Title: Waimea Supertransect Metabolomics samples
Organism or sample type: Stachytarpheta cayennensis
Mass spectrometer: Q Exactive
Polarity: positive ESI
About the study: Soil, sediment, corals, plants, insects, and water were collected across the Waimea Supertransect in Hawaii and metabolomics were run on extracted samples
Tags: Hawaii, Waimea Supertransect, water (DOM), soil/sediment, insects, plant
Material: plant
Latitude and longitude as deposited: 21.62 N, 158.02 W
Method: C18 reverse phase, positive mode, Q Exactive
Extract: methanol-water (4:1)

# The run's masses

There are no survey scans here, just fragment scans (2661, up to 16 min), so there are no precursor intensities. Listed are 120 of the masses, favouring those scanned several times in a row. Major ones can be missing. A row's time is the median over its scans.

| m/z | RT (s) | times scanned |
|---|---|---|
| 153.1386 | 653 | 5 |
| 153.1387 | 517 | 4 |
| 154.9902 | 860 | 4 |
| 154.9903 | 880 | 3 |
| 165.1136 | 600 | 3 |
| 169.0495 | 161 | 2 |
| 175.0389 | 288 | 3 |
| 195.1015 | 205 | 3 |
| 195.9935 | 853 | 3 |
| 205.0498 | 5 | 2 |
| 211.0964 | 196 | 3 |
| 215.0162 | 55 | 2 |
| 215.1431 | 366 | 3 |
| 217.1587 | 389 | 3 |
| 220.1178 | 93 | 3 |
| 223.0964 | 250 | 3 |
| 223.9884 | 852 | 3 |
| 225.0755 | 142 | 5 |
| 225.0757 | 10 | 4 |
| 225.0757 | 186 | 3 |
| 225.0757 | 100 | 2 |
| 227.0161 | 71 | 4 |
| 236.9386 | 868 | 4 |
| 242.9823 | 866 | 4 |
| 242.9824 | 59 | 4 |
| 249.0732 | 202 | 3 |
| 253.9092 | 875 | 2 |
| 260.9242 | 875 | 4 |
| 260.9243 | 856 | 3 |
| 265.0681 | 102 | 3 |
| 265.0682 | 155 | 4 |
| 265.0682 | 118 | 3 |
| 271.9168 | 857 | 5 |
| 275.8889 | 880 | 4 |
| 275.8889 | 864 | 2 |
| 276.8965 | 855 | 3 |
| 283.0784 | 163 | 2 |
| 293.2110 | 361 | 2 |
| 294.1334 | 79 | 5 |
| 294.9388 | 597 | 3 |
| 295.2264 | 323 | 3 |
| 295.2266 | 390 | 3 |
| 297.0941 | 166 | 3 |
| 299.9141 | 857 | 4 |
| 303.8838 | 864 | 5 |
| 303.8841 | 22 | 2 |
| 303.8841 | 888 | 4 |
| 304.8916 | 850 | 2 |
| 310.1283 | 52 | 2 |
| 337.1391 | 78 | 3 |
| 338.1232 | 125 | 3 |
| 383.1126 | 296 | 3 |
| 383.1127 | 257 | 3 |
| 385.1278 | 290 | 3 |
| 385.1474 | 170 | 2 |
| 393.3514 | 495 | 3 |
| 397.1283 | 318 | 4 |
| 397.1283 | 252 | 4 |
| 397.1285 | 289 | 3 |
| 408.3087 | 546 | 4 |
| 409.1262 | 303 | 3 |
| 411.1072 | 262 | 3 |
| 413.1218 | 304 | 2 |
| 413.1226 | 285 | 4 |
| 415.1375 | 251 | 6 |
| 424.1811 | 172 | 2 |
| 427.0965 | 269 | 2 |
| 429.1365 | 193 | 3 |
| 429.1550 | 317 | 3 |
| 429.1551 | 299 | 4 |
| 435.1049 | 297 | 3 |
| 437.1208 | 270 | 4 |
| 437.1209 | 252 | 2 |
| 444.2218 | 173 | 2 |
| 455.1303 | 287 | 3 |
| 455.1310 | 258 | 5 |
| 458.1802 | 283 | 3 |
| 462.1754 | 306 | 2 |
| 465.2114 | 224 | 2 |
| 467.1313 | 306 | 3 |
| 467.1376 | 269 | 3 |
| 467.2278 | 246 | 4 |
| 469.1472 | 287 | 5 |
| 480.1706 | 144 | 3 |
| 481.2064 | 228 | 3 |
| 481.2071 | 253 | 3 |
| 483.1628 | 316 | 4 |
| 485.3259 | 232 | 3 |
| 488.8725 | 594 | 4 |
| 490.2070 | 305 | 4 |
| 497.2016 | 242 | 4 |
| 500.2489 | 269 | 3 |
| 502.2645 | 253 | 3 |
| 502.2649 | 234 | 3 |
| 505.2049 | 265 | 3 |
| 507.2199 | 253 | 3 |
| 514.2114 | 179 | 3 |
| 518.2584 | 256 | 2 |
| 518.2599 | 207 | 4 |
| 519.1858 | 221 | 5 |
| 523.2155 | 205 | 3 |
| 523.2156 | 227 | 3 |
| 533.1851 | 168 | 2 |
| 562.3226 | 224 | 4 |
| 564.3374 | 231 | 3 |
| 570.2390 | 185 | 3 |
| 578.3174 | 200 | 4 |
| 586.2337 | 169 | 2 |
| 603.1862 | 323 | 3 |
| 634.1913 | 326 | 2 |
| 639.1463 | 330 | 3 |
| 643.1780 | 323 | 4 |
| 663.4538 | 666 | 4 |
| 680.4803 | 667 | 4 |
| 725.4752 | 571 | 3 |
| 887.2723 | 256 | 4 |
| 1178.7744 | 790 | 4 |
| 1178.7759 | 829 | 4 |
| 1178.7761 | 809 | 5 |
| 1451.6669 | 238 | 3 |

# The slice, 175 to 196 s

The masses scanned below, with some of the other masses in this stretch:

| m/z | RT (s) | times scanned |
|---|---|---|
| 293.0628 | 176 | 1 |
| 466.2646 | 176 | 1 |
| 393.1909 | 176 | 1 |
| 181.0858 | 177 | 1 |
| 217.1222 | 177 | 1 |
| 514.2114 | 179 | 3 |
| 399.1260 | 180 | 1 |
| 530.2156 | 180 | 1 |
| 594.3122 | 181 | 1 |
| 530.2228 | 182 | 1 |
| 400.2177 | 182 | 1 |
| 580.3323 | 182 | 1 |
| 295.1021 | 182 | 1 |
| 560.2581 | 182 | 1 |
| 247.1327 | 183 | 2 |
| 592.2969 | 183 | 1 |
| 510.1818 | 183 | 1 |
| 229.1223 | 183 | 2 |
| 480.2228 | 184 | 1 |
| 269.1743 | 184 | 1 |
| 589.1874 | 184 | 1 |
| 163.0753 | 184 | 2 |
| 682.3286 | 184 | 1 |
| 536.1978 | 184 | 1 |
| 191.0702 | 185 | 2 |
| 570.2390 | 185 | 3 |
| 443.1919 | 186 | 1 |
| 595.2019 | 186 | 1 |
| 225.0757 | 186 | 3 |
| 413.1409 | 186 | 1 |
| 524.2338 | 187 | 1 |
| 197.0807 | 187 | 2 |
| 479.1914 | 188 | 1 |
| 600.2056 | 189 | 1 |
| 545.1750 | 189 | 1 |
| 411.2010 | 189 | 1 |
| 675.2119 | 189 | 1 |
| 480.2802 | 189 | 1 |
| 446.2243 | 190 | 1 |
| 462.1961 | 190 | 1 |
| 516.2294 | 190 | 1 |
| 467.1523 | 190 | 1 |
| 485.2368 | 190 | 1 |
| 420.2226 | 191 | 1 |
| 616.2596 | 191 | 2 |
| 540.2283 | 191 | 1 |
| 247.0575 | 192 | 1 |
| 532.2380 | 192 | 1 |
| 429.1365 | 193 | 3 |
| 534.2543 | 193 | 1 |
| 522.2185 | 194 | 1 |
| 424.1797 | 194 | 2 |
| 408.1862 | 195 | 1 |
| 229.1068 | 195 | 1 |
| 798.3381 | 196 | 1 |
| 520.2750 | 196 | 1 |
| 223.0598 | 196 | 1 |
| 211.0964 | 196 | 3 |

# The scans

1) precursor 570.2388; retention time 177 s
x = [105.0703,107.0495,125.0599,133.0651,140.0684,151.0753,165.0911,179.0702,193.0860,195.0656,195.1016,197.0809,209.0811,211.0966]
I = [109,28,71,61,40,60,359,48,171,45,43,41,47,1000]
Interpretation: Ion C23H40NO15+, likely [M+NH4]+ of C23H36O15; structure open. (p = 0.99).
Peak assignments:
  211.0966 C11H15O4+
  209.0811 C11H13O4+
  197.0809 C10H13O4+
  195.1016 C11H15O3+
  195.0656 C10H11O4+
  193.0860 C11H13O3+
  179.0702 C10H11O3+
  165.0911 C10H13O2+
  151.0753 C9H11O2+
  133.0651 C9H9O+
  125.0599 C7H9O2+
  105.0703 C8H9+

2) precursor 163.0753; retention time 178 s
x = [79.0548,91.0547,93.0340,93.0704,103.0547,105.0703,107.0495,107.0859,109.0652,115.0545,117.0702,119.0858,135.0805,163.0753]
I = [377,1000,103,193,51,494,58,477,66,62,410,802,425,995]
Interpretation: Ion formula C10H11O2+; adduct and structure open. (p = 1.00).
Peak assignments:
  163.0753 precursor
  135.0805 C9H11O+ loss of CO
  119.0858 C9H11+ loss of CO2
  117.0702 C9H9+ loss of CH2O2
  115.0545 C9H7+ loss of CH4O2
  109.0652 C7H9O+ loss of C3H2O
  107.0859 C8H11+ loss of C2O2
  107.0495 C7H7O+ loss of C3H4O
  105.0703 C8H9+ loss of C2H2O2
  103.0547 C8H7+ loss of C2H4O2
  93.0704 C7H9+ loss of C3H2O2
  93.0340 C6H5O+ loss of C4H6O
  91.0547 C7H7+ loss of C3H4O2
  79.0548 C6H7+ loss of C4H4O2

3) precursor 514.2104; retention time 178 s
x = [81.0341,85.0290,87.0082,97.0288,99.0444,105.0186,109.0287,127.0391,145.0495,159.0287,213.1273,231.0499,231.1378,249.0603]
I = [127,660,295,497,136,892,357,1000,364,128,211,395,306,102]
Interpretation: Ion formula C24H36NO9S+; adduct and structure open. This scan alone may not settle the call. (p = 0.92).
Peak assignments:
  249.0603 C9H13O8+
  231.1378 C15H19O2+
  231.0499 C9H11O7+
  213.1273 C15H17O+
  159.0287 C6H7O5+
  145.0495 C6H9O4+
  127.0391 C6H7O3+
  109.0287 C6H5O2+
  105.0186 C3H5O4+
  99.0444 C5H7O2+
  97.0288 C5H5O2+
  87.0082 C3H3O3+
  85.0290 C4H5O2+
  81.0341 C5H5O+

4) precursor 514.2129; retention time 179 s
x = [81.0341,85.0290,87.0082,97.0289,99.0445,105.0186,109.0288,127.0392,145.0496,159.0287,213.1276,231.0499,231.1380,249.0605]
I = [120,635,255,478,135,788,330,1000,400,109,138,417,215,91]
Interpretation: Ion C20H36NO14+, likely [M+NH4]+ of C20H32O14; structure open. (p = 0.95).
Peak assignments:
  249.0605 C9H13O8+
  231.1380 C15H19O2+
  231.0499 C9H11O7+
  213.1276 C15H17O+
  159.0287 C6H7O5+
  145.0496 C6H9O4+
  127.0392 C6H7O3+
  109.0288 C6H5O2+
  105.0186 C3H5O4+
  99.0445 C5H7O2+
  97.0289 C5H5O2+
  87.0082 C3H3O3+
  85.0290 C4H5O2+
  81.0341 C5H5O+

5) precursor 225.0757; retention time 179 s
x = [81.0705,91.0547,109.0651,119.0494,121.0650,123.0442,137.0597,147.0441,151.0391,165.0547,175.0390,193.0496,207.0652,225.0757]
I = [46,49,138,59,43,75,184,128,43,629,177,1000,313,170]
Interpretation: Ion C11H13O5+, likely [M+H]+ of C11H12O5; structure open. (p = 0.86).
Peak assignments:
  225.0757 precursor
  207.0652 C11H11O4+ loss of H2O
  193.0496 C10H9O4+ loss of CH4O
  175.0390 C10H7O3+
  165.0547 C9H9O3+ loss of C2H4O2
  151.0391 C8H7O3+ loss of C3H6O2
  147.0441 C9H7O2+ loss of C2H6O3
  137.0597 C8H9O2+ loss of C3H4O3
  123.0442 C7H7O2+ loss of C4H6O3
  121.0650 C8H9O+ loss of C3H4O4
  119.0494 C8H7O+ loss of C3H6O4
  109.0651 C7H9O+ loss of C4H4O4
  91.0547 C7H7+ loss of C4H6O5
  81.0705 C6H9+ loss of C5H4O5
Possible structures for C11H12O5 [M+H]+ (probability):
  COC1OC(=O)c2c(O)c(C)c(O)c(C)c21 (in silico), p=0.07
  COC(=O)C1=COC2OCC34OC3CC1C24, p=0.06
  COC(=O)c1c(C)cc(=O)c(O)c(O)c1C, p=0.04
  something else, p=0.83

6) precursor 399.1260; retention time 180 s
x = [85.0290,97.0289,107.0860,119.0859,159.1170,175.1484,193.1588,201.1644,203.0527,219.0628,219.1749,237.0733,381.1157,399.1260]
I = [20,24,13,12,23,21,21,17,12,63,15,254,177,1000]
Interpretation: Ion C16H24NaO10+, likely [M+Na]+ of C16H24O10; structure open. (p = 0.98).
Peak assignments:
  399.1260 precursor
  381.1157 C16H22NaO9+ loss of H2O
  237.0733 C10H14NaO5+ loss of C6H10O5
  219.0628 C10H12NaO4+ loss of C6H12O6
  203.0527 C6H12NaO6+ loss of C10H12O4
  193.1588 C13H21O+
  175.1484 C13H19+
  159.1170 C12H15+
  119.0859 C9H11+
  107.0860 C8H11+
  97.0289 C5H5O2+
  85.0290 C4H5O2+

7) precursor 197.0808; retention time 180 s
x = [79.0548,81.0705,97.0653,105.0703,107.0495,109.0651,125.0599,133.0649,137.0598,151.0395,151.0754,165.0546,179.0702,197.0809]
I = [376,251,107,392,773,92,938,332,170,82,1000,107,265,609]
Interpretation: Ion C10H13O4+, likely [M+H]+ of C10H12O4; structure open. (p = 0.82).
Peak assignments:
  197.0809 precursor
  179.0702 C10H11O3+ loss of H2O
  165.0546 C9H9O3+ loss of CH4O
  151.0754 C9H11O2+ loss of CH2O2
  151.0395 C8H7O3+ loss of C2H6O
  137.0598 C8H9O2+ loss of C2H4O2
  133.0649 C9H9O+ loss of CH2O2 + H2O
  125.0599 C7H9O2+ loss of C3H4O2
  109.0651 C7H9O+ loss of C3H4O3
  107.0495 C7H7O+ loss of C3H6O3
  105.0703 C8H9+ loss of C2H4O4
  97.0653 C6H9O+ loss of C4H4O3
  81.0705 C6H9+ loss of C4H4O4
  79.0548 C6H7+ loss of C4H6O4

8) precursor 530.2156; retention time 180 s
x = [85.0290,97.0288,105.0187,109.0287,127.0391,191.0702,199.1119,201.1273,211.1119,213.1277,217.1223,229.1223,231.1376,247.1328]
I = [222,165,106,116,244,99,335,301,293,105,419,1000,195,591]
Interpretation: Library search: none. No formula scored well. Small ions: 127.0391 C6H7O3+, 109.0287 C6H5O2+, 105.0187 C3H5O4+, 97.0288 C5H5O2+, 85.0290 C4H5O2+.

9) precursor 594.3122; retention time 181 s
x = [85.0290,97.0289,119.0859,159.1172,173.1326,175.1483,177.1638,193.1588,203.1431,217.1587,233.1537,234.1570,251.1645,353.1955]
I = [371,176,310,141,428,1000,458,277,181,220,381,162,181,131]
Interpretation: C27H48NO13+ fits the precursor's mass; [M+NH4]+ of C27H44O13. Structure not assigned.
Peak assignments:
  353.1955 C19H29O6+
  251.1645 C15H23O3+
  233.1537 C15H21O2+
  217.1587 C15H21O+
  203.1431 C14H19O+
  193.1588 C13H21O+
  177.1638 C13H21+
  175.1483 C13H19+
  173.1326 C13H17+
  159.1172 C12H15+
  119.0859 C9H11+
  97.0289 C5H5O2+
  85.0290 C4H5O2+

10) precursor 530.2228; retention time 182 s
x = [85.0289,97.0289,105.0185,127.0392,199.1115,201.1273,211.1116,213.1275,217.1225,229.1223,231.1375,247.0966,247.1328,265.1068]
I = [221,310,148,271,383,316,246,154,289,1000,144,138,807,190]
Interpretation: Tentative composition C24H36NO12+. This ion alone may not settle the call. (p = 0.55).
Peak assignments:
  265.1068 C14H17O5+
  247.1328 C15H19O3+
  247.0966 C14H15O4+
  231.1375 C15H19O2+
  229.1223 C15H17O2+
  217.1225 C14H17O2+
  213.1275 C15H17O+
  211.1116 C15H15O+
  201.1273 C14H17O+
  199.1115 C14H15O+
  127.0392 C6H7O3+
  105.0185 C3H5O4+
  97.0289 C5H5O2+
  85.0289 C4H5O2+

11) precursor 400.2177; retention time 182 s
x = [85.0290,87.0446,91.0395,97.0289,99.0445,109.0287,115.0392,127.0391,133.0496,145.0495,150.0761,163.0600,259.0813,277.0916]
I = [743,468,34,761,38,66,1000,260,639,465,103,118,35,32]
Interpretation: Ion C16H34NO10+, likely [M+NH4]+ of C16H30O10; structure open. (p = 0.99). Class: Fatty Acyls.
Peak assignments:
  163.0600 C6H11O5+
  150.0761 C5H12NO4+
  145.0495 C6H9O4+
  133.0496 C5H9O4+
  127.0391 C6H7O3+
  115.0392 C5H7O3+
  109.0287 C6H5O2+
  97.0289 C5H5O2+
  87.0446 C4H7O2+
  85.0290 C4H5O2+
Possible structures for C16H30O10 [M+NH4]+ (probability):
  CC(C)CCOC1OC(COC2OCC(O)C(O)C2O)C(O)C(O)C1O, p=0.13
  CCCCCOC1OC(COC2OCC(O)C(O)C2O)C(O)C(O)C1O (in silico), p=0.07
  something else, p=0.80

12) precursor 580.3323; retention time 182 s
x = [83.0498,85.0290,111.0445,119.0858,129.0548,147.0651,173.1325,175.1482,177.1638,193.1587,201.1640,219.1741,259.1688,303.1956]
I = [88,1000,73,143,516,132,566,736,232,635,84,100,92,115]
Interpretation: Ion C27H50NO12+, likely [M+NH4]+ of C27H46O12; structure open. (p = 0.99).
Peak assignments:
  303.1956 C19H27O3+
  259.1688 C17H23O2+
  219.1741 C15H23O+
  201.1640 C15H21+
  193.1587 C13H21O+
  177.1638 C13H21+
  175.1482 C13H19+
  173.1325 C13H17+
  147.0651 C6H11O4+
  129.0548 C6H9O3+
  119.0858 C9H11+
  111.0445 C6H7O2+
  85.0290 C4H5O2+
  83.0498 C5H7O+

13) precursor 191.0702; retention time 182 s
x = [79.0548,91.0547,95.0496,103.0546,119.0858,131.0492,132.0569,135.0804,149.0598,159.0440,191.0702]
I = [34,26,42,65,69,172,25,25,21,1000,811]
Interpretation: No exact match. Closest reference: IsoFerulic acid, COc1ccc(C=CC(=O)O)cc1O ([M+H-H2O]+ 177.0546), shifted by +14.0157 (+CH2). Ion formula C11H11O3+. The link is tentative.
Peak assignments:
  191.0702 precursor
  159.0440 C10H7O2+ loss of CH4O
  149.0598 C9H9O2+ loss of C2H2O
  135.0804 C9H11O+ loss of C2O2
  131.0492 C9H7O+ loss of C2H4O2
  119.0858 C9H11+ loss of C2O3
  103.0546 C8H7+ loss of C3H4O3

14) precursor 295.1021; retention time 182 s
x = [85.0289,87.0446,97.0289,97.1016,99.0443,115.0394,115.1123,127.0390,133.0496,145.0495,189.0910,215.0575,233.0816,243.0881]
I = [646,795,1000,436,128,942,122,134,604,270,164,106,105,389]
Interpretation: Ion formula C11H19O9+; adduct and structure open. (p = 1.00).
Peak assignments:
  145.0495 C6H9O4+ loss of C5H10O5
  133.0496 C5H9O4+ loss of C6H10O5
  127.0390 C6H7O3+ loss of C5H12O6
  115.1123 C7H15O+ loss of C4H4O8
  115.0394 C5H7O3+ loss of C6H12O6
  99.0443 C5H7O2+ loss of C6H12O7
  97.1016 C7H13+ loss of C4H6O9
  97.0289 C5H5O2+ loss of C6H14O7
  87.0446 C4H7O2+
  85.0289 C4H5O2+

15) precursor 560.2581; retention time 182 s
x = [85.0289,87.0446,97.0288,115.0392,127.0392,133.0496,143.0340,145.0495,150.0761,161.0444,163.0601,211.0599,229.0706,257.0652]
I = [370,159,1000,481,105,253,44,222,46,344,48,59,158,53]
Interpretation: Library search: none. No formula scored well. Small ions: 161.0444 C6H9O5+, 145.0495 C6H9O4+, 133.0496 C5H9O4+, 127.0392 C6H7O3+, 115.0392 C5H7O3+, 97.0288 C5H5O2+, 87.0446 C4H7O2+, 85.0289 C4H5O2+.

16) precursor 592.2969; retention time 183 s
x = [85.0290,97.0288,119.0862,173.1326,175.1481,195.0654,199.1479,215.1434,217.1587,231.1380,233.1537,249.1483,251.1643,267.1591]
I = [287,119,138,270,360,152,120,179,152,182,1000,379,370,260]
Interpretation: Ion C27H46NO13+, likely [M+NH4]+ of C27H42O13; structure open. (p = 0.95).
Peak assignments:
  267.1591 C15H23O4+
  251.1643 C15H23O3+
  249.1483 C15H21O3+
  233.1537 C15H21O2+
  231.1380 C15H19O2+
  217.1587 C15H21O+
  215.1434 C15H19O+
  199.1479 C15H19+
  195.0654 C10H11O4+
  175.1481 C13H19+
  173.1326 C13H17+
  119.0862 C9H11+
  97.0288 C5H5O2+
  85.0290 C4H5O2+

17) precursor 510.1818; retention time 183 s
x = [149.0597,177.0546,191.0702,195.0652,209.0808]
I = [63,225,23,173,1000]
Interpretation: Ion formula C20H32NO14+; adduct and structure open. (p = 1.00). Class: Prenol lipids.
Peak assignments:
  209.0808 C11H13O4+
  195.0652 C10H11O4+
  177.0546 C10H9O3+
  149.0597 C9H9O2+

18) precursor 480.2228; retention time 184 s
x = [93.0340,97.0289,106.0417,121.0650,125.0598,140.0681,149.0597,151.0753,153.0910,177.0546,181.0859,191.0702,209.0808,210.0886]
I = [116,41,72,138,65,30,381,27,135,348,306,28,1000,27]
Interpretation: Ion C24H34NO9+, likely [M+NH4]+ of C24H30O9; structure open. (p = 0.97).
Peak assignments:
  209.0808 C11H13O4+
  181.0859 C10H13O3+
  177.0546 C10H9O3+
  153.0910 C9H13O2+
  149.0597 C9H9O2+
  125.0598 C7H9O2+
  121.0650 C8H9O+
  97.0289 C5H5O2+
  93.0340 C6H5O+

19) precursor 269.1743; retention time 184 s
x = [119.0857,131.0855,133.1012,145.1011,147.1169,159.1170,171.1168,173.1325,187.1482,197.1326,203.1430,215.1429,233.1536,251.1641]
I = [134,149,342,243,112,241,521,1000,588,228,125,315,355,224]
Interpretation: Ion C15H25O4+, likely [M+H]+ of C15H24O4; structure open. (p = 0.83).
Peak assignments:
  251.1641 C15H23O3+ loss of H2O
  233.1536 C15H21O2+ loss of 2 H2O
  215.1429 C15H19O+ loss of 3 H2O
  203.1430 C14H19O+
  197.1326 C15H17+
  187.1482 C14H19+
  173.1325 C13H17+
  171.1168 C13H15+
  159.1170 C12H15+
  147.1169 C11H15+ loss of C4H10O4
  145.1011 C11H13+
  133.1012 C10H13+ loss of C5H12O4
  131.0855 C10H11+
  119.0857 C9H11+ loss of C6H14O4

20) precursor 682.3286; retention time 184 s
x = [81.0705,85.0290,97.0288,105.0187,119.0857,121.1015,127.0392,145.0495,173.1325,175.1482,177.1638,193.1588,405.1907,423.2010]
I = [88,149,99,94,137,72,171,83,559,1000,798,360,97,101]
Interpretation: Tentative composition C30H52NO16+. (p = 0.70).
Peak assignments:
  193.1588 C13H21O+
  177.1638 C13H21+
  175.1482 C13H19+
  173.1325 C13H17+
  145.0495 C6H9O4+
  127.0392 C6H7O3+
  121.1015 C9H13+
  119.0857 C9H11+
  105.0187 C3H5O4+
  97.0288 C5H5O2+
  85.0290 C4H5O2+
  81.0705 C6H9+

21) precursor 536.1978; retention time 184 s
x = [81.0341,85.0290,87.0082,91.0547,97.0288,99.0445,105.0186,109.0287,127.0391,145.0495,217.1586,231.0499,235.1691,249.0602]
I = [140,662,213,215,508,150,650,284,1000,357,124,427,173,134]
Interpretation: Ion C22H34NO14+, likely [M+NH4]+ of C22H30O14; structure open. (p = 0.98).
Peak assignments:
  249.0602 C9H13O8+
  235.1691 C15H23O2+
  231.0499 C9H11O7+
  217.1586 C15H21O+
  145.0495 C6H9O4+
  127.0391 C6H7O3+
  109.0287 C6H5O2+
  105.0186 C3H5O4+
  99.0445 C5H7O2+
  97.0288 C5H5O2+
  91.0547 C7H7+
  87.0082 C3H3O3+
  85.0290 C4H5O2+
  81.0341 C5H5O+

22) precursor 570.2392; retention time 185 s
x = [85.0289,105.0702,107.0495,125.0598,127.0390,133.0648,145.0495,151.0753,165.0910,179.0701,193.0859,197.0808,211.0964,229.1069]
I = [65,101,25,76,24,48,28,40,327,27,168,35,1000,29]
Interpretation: Ion C23H40NO15+, likely [M+NH4]+ of C23H36O15; structure open. (p = 0.99).
Peak assignments:
  211.0964 C11H15O4+
  193.0859 C11H13O3+
  165.0910 C10H13O2+
  133.0648 C9H9O+
  125.0598 C7H9O2+
  105.0702 C8H9+
  85.0289 C4H5O2+

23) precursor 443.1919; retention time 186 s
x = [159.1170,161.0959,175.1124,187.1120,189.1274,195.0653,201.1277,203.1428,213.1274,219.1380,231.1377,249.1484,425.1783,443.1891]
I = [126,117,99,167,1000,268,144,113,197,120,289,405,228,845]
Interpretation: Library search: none. Formula candidates: C21H31O10+ 0.83; C22H27N4O6+ 0.17. The first would be C21H30O10 as [M+H]+. Under C21H31O10+: fragments: 249.1484 C15H21O3+, 231.1377 C15H19O2+, 219.1380 C14H19O2+, 213.1274 C15H17O+, 203.1428 C14H19O+, 201.1277 C14H17O+, 195.0653 C10H11O4+, 189.1274 C13H17O+, 187.1120 C13H15O+, 175.1124 C12H15O+, 161.0959 C11H13O+, 159.1170 C12H15+.

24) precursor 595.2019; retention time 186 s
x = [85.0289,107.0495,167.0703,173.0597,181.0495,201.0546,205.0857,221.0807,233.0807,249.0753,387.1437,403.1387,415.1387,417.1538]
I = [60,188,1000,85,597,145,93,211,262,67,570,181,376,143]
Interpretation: Ion formula C28H35O14+; adduct and structure open. (p = 1.00).
Peak assignments:
  415.1387 C22H23O8+ loss of C6H12O6
  403.1387 C21H23O8+ loss of C7H12O6
  387.1437 C21H23O7+
  249.0753 C13H13O5+
  233.0807 C13H13O4+
  221.0807 C12H13O4+
  205.0857 C12H13O3+
  201.0546 C12H9O3+
  181.0495 C9H9O4+
  173.0597 C11H9O2+
  167.0703 C9H11O3+
  107.0495 C7H7O+
  85.0289 C4H5O2+

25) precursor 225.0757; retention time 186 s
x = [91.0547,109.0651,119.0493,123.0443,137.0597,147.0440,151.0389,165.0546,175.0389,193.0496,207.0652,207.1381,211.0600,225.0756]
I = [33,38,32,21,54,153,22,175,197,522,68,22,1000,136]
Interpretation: Ion C11H13O5+, likely [M+H]+ of C11H12O5; structure open. (p = 0.86).
Peak assignments:
  225.0756 precursor
  211.0600 C10H11O5+ loss of CH2
  207.0652 C11H11O4+ loss of H2O
  193.0496 C10H9O4+ loss of CH4O
  175.0389 C10H7O3+
  165.0546 C9H9O3+ loss of C2H4O2
  147.0440 C9H7O2+ loss of C2H6O3
  137.0597 C8H9O2+ loss of C3H4O3
Possible structures for C11H12O5 [M+H]+ (probability):
  Elenolide, CC=C(C=O)C1CC(=O)OC=C1C(=O)OC, p=0.08
  COC(=O)C1=COC2OC(=O)C3CCC1C23, p=0.07
  CC=C1C(=O)OC2CC1C(C(=O)OC)=CO2, p=0.05
  4-[3-(methoxymethyl)furan-2-yl]oxane-2,6-dione, COCc1ccoc1C1CC(=O)OC(=O)C1, p=0.04
  something else, p=0.76

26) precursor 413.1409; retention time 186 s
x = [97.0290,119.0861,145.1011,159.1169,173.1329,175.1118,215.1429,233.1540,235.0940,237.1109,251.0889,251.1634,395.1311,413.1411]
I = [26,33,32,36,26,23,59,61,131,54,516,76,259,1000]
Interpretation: Ion C17H26NaO10+, likely [M+Na]+ of C17H26O10; structure open. (p = 0.88).
Peak assignments:
  413.1411 precursor
  395.1311 C17H24NaO9+ loss of H2O
  251.0889 C11H16NaO5+ loss of C6H10O5
  237.1109 C11H18NaO4+ loss of C6H8O6
  235.0940 C11H16NaO4+ loss of C6H10O6
  233.1540 C15H21O2+ loss of C2H5NaO8
  215.1429 C15H19O+
  175.1118 C12H15O+
  173.1329 C13H17+
  159.1169 C12H15+
  145.1011 C11H13+
  119.0861 C9H11+
  97.0290 C5H5O2+

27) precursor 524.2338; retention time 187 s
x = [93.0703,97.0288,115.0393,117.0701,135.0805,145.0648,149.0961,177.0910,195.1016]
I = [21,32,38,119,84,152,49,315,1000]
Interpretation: Ion C22H38NO13+, likely [M+NH4]+ of C22H34O13; structure open. (p = 0.99).
Peak assignments:
  195.1016 C11H15O3+
  177.0910 C11H13O2+
  149.0961 C10H13O+
  145.0648 C10H9O+
  135.0805 C9H11O+
  117.0701 C9H9+

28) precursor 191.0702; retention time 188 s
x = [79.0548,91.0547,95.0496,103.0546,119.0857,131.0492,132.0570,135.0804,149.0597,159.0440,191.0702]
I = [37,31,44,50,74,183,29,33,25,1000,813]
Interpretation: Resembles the [M+H-H2O]+ spectrum of Sinapyl alcohol (COc1cc(C=CCO)cc(OC)c1O, m/z 193.0859); the precursor differs by -H2. That gives C11H11O3+. The scaffold is a hypothesis.
Peak assignments:
  191.0702 precursor
  159.0440 C10H7O2+ loss of CH4O
  149.0597 C9H9O2+ loss of C2H2O
  135.0804 C9H11O+ loss of C2O2
  131.0492 C9H7O+ loss of C2H4O2
  119.0857 C9H11+ loss of C2O3
  103.0546 C8H7+ loss of C3H4O3
  95.0496 C6H7O+ loss of C5H4O2
  91.0547 C7H7+ loss of C4H4O3
  79.0548 C6H7+ loss of C5H4O3

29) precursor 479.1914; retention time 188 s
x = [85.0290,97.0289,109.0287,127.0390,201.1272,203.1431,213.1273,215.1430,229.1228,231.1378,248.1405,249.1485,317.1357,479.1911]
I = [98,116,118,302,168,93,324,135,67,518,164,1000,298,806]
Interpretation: Tentative composition C24H31O10+. (p = 0.75).
Peak assignments:
  479.1911 precursor
  249.1485 C15H21O3+
  248.1405 C15H20O3+•
  231.1378 C15H19O2+
  229.1228 C15H17O2+
  215.1430 C15H19O+
  213.1273 C15H17O+
  203.1431 C14H19O+
  201.1272 C14H17O+
  127.0390 C6H7O3+
  109.0287 C6H5O2+
  97.0289 C5H5O2+
  85.0290 C4H5O2+

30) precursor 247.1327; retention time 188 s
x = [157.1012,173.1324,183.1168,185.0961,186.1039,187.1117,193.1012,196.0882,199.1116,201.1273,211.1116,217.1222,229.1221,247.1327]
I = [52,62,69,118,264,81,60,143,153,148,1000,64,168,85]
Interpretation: Ion formula C15H19O3+; adduct and structure open. (p = 1.00).
Peak assignments:
  247.1327 precursor
  229.1221 C15H17O2+ loss of H2O
  217.1222 C14H17O2+ loss of CH2O
  211.1116 C15H15O+ loss of 2 H2O
  201.1273 C14H17O+ loss of CH2O2
  199.1116 C14H15O+ loss of CH4O2
  196.0882 C14H12O+•
  193.1012 C15H13+ loss of 3 H2O
  187.1117 C13H15O+ loss of C2H4O2
  186.1039 C13H14O+•
  185.0961 C13H13O+ loss of C2H6O2
  183.1168 C14H15+ loss of CH2O2 + H2O
  173.1324 C13H17+ loss of C2H2O3
  157.1012 C12H13+ loss of C3H6O3

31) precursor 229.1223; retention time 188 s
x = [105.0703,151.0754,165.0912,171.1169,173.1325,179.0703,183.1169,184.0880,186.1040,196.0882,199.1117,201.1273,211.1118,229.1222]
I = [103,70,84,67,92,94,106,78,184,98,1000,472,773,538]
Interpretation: Ion formula C15H17O2+; adduct and structure open. (p = 1.00).
Peak assignments:
  229.1222 precursor
  211.1118 C15H15O+ loss of H2O
  201.1273 C14H17O+ loss of CO
  199.1117 C14H15O+ loss of CH2O
  186.1040 C13H14O+•
  183.1169 C14H15+ loss of CH2O2
  173.1325 C13H17+ loss of C2O2
  171.1169 C13H15+ loss of C2H2O2
  165.0912 C10H13O2+ loss of C5H4
  151.0754 C9H11O2+ loss of C6H6
  105.0703 C8H9+ loss of C7H8O2

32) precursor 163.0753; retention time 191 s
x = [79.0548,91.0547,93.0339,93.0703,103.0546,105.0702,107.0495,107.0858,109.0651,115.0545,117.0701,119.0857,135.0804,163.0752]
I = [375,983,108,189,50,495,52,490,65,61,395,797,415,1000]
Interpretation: Ion formula C10H11O2+; adduct and structure open. (p = 1.00).
Peak assignments:
  163.0752 precursor
  135.0804 C9H11O+ loss of CO
  119.0857 C9H11+ loss of CO2
  117.0701 C9H9+ loss of CH2O2
  115.0545 C9H7+ loss of CH4O2
  109.0651 C7H9O+ loss of C3H2O
  107.0858 C8H11+ loss of C2O2
  107.0495 C7H7O+ loss of C3H4O
  105.0702 C8H9+ loss of C2H2O2
  103.0546 C8H7+ loss of C2H4O2
  93.0703 C7H9+ loss of C3H2O2
  93.0339 C6H5O+ loss of C4H6O
  91.0547 C7H7+ loss of C3H4O2
  79.0548 C6H7+ loss of C4H4O2

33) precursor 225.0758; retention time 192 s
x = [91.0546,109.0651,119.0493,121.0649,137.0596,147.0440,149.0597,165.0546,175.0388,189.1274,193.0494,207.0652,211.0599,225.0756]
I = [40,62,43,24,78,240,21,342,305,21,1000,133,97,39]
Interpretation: Ion C11H13O5+, likely [M+H]+ of C11H12O5; structure open. (p = 0.85).
Peak assignments:
  225.0756 precursor
  211.0599 C10H11O5+ loss of CH2
  207.0652 C11H11O4+ loss of H2O
  193.0494 C10H9O4+ loss of CH4O
  175.0388 C10H7O3+
  165.0546 C9H9O3+ loss of C2H4O2
  147.0440 C9H7O2+ loss of C2H6O3
  137.0596 C8H9O2+ loss of C3H4O3
  119.0493 C8H7O+ loss of C3H6O4
  109.0651 C7H9O+ loss of C4H4O4
Possible structures for C11H12O5 [M+H]+ (probability):
  COC1OC(=O)c2c(O)c(C)c(O)c(C)c21 (in silico), p=0.07
  COC(=O)C1=COC2OCC34OC3CC1C24, p=0.06
  COC(=O)c1c(C)cc(=O)c(O)c(O)c1C, p=0.04
  something else, p=0.83

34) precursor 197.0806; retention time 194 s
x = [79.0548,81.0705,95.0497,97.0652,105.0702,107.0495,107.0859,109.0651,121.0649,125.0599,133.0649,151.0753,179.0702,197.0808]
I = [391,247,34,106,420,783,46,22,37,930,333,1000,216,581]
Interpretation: Ion C10H13O4+, likely [M+H]+ of C10H12O4; structure open. (p = 0.82).
Peak assignments:
  197.0808 precursor
  179.0702 C10H11O3+ loss of H2O
  151.0753 C9H11O2+ loss of CH2O2
  133.0649 C9H9O+ loss of CH2O2 + H2O
  125.0599 C7H9O2+ loss of C3H4O2
  107.0859 C8H11+ loss of C2H2O4
  107.0495 C7H7O+ loss of C3H6O3
  105.0702 C8H9+ loss of C2H4O4
  97.0652 C6H9O+ loss of C4H4O3
  81.0705 C6H9+ loss of C4H4O4
  79.0548 C6H7+ loss of C4H6O4

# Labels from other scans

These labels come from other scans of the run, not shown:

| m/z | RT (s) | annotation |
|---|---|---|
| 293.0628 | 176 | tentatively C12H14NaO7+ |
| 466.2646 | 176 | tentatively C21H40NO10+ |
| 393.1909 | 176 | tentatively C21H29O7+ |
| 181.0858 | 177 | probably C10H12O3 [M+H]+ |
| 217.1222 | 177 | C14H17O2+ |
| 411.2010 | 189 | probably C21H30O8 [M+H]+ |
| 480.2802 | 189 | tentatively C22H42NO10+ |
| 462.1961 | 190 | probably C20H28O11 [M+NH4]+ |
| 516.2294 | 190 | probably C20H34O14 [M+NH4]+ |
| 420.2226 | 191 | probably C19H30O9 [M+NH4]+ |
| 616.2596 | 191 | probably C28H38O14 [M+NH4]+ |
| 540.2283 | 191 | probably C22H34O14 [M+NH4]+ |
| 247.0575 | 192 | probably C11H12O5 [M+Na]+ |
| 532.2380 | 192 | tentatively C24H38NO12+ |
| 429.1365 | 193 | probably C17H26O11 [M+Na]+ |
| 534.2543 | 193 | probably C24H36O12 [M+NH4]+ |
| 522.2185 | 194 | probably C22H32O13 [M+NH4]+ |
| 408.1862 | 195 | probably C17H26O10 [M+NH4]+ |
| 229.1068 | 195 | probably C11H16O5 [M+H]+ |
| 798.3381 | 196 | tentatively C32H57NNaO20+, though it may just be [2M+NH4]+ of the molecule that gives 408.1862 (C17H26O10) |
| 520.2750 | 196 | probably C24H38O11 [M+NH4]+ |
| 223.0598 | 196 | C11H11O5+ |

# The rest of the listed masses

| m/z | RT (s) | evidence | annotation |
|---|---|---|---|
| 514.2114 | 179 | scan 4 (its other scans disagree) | probably C20H32O14 [M+NH4]+ |
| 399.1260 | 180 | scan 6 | probably C16H24O10 [M+Na]+ |
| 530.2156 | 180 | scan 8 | unknown |
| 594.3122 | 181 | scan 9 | probably C27H44O13 [M+NH4]+ |
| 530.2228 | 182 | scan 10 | tentatively C24H36NO12+ |
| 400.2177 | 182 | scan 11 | probably C16H30O10 [M+NH4]+ |
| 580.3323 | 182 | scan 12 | probably C27H46O12 [M+NH4]+ |
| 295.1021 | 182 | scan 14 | C11H19O9+ |
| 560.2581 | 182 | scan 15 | unknown |
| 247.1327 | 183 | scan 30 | C15H19O3+ |
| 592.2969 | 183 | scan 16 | probably C27H42O13 [M+NH4]+ |
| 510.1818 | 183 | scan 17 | C20H32NO14+ |
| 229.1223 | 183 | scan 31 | C15H17O2+ |
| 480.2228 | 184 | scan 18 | probably C24H30O9 [M+NH4]+ |
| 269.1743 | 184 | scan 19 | probably C15H24O4 [M+H]+ |
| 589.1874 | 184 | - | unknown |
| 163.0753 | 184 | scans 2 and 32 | C10H11O2+ |
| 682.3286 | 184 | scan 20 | tentatively C30H52NO16+ |
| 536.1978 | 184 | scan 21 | probably C22H30O14 [M+NH4]+ |
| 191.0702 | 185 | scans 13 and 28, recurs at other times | C11H11O3+ (perhaps background, or a peak's tail) |
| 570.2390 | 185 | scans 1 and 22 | probably C23H36O15 [M+NH4]+ |
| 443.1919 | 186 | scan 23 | unknown |
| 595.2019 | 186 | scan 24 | C28H35O14+ |
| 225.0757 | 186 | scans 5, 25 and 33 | probably C11H12O5 [M+H]+ |
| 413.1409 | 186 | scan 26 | probably C17H26O10 [M+Na]+ |
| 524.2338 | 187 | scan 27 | probably C22H34O13 [M+NH4]+ |
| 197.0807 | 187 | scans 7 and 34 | probably C10H12O4 [M+H]+ |
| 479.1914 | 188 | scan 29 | tentatively C24H31O10+ |
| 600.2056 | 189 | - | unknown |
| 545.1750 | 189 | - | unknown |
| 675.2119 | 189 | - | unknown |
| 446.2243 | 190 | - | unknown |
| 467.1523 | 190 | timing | probably [M+Na]+ of the molecule that gives 462.1961 (C20H28O11) |
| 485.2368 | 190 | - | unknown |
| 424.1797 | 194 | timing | probably [M+NH4]+ of the molecule that gives 429.1365 (C17H26O11) |
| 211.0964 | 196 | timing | probably [M+H-H2O]+ of the molecule that gives 229.1068 (C11H16O5) |

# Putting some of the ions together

- At 190 s, 2 masses probably come from one molecule, C20H28O11: 462.1961 [M+NH4]+ and 467.1523 [M+Na]+.
- At 193 s, 2 masses probably come from one molecule, C17H26O11: 429.1365 [M+Na]+ and 424.1797 [M+NH4]+.
- At 195 s, 2 masses probably come from one molecule, C11H16O5: 229.1068 [M+H]+ and 211.0964 [M+H-H2O]+.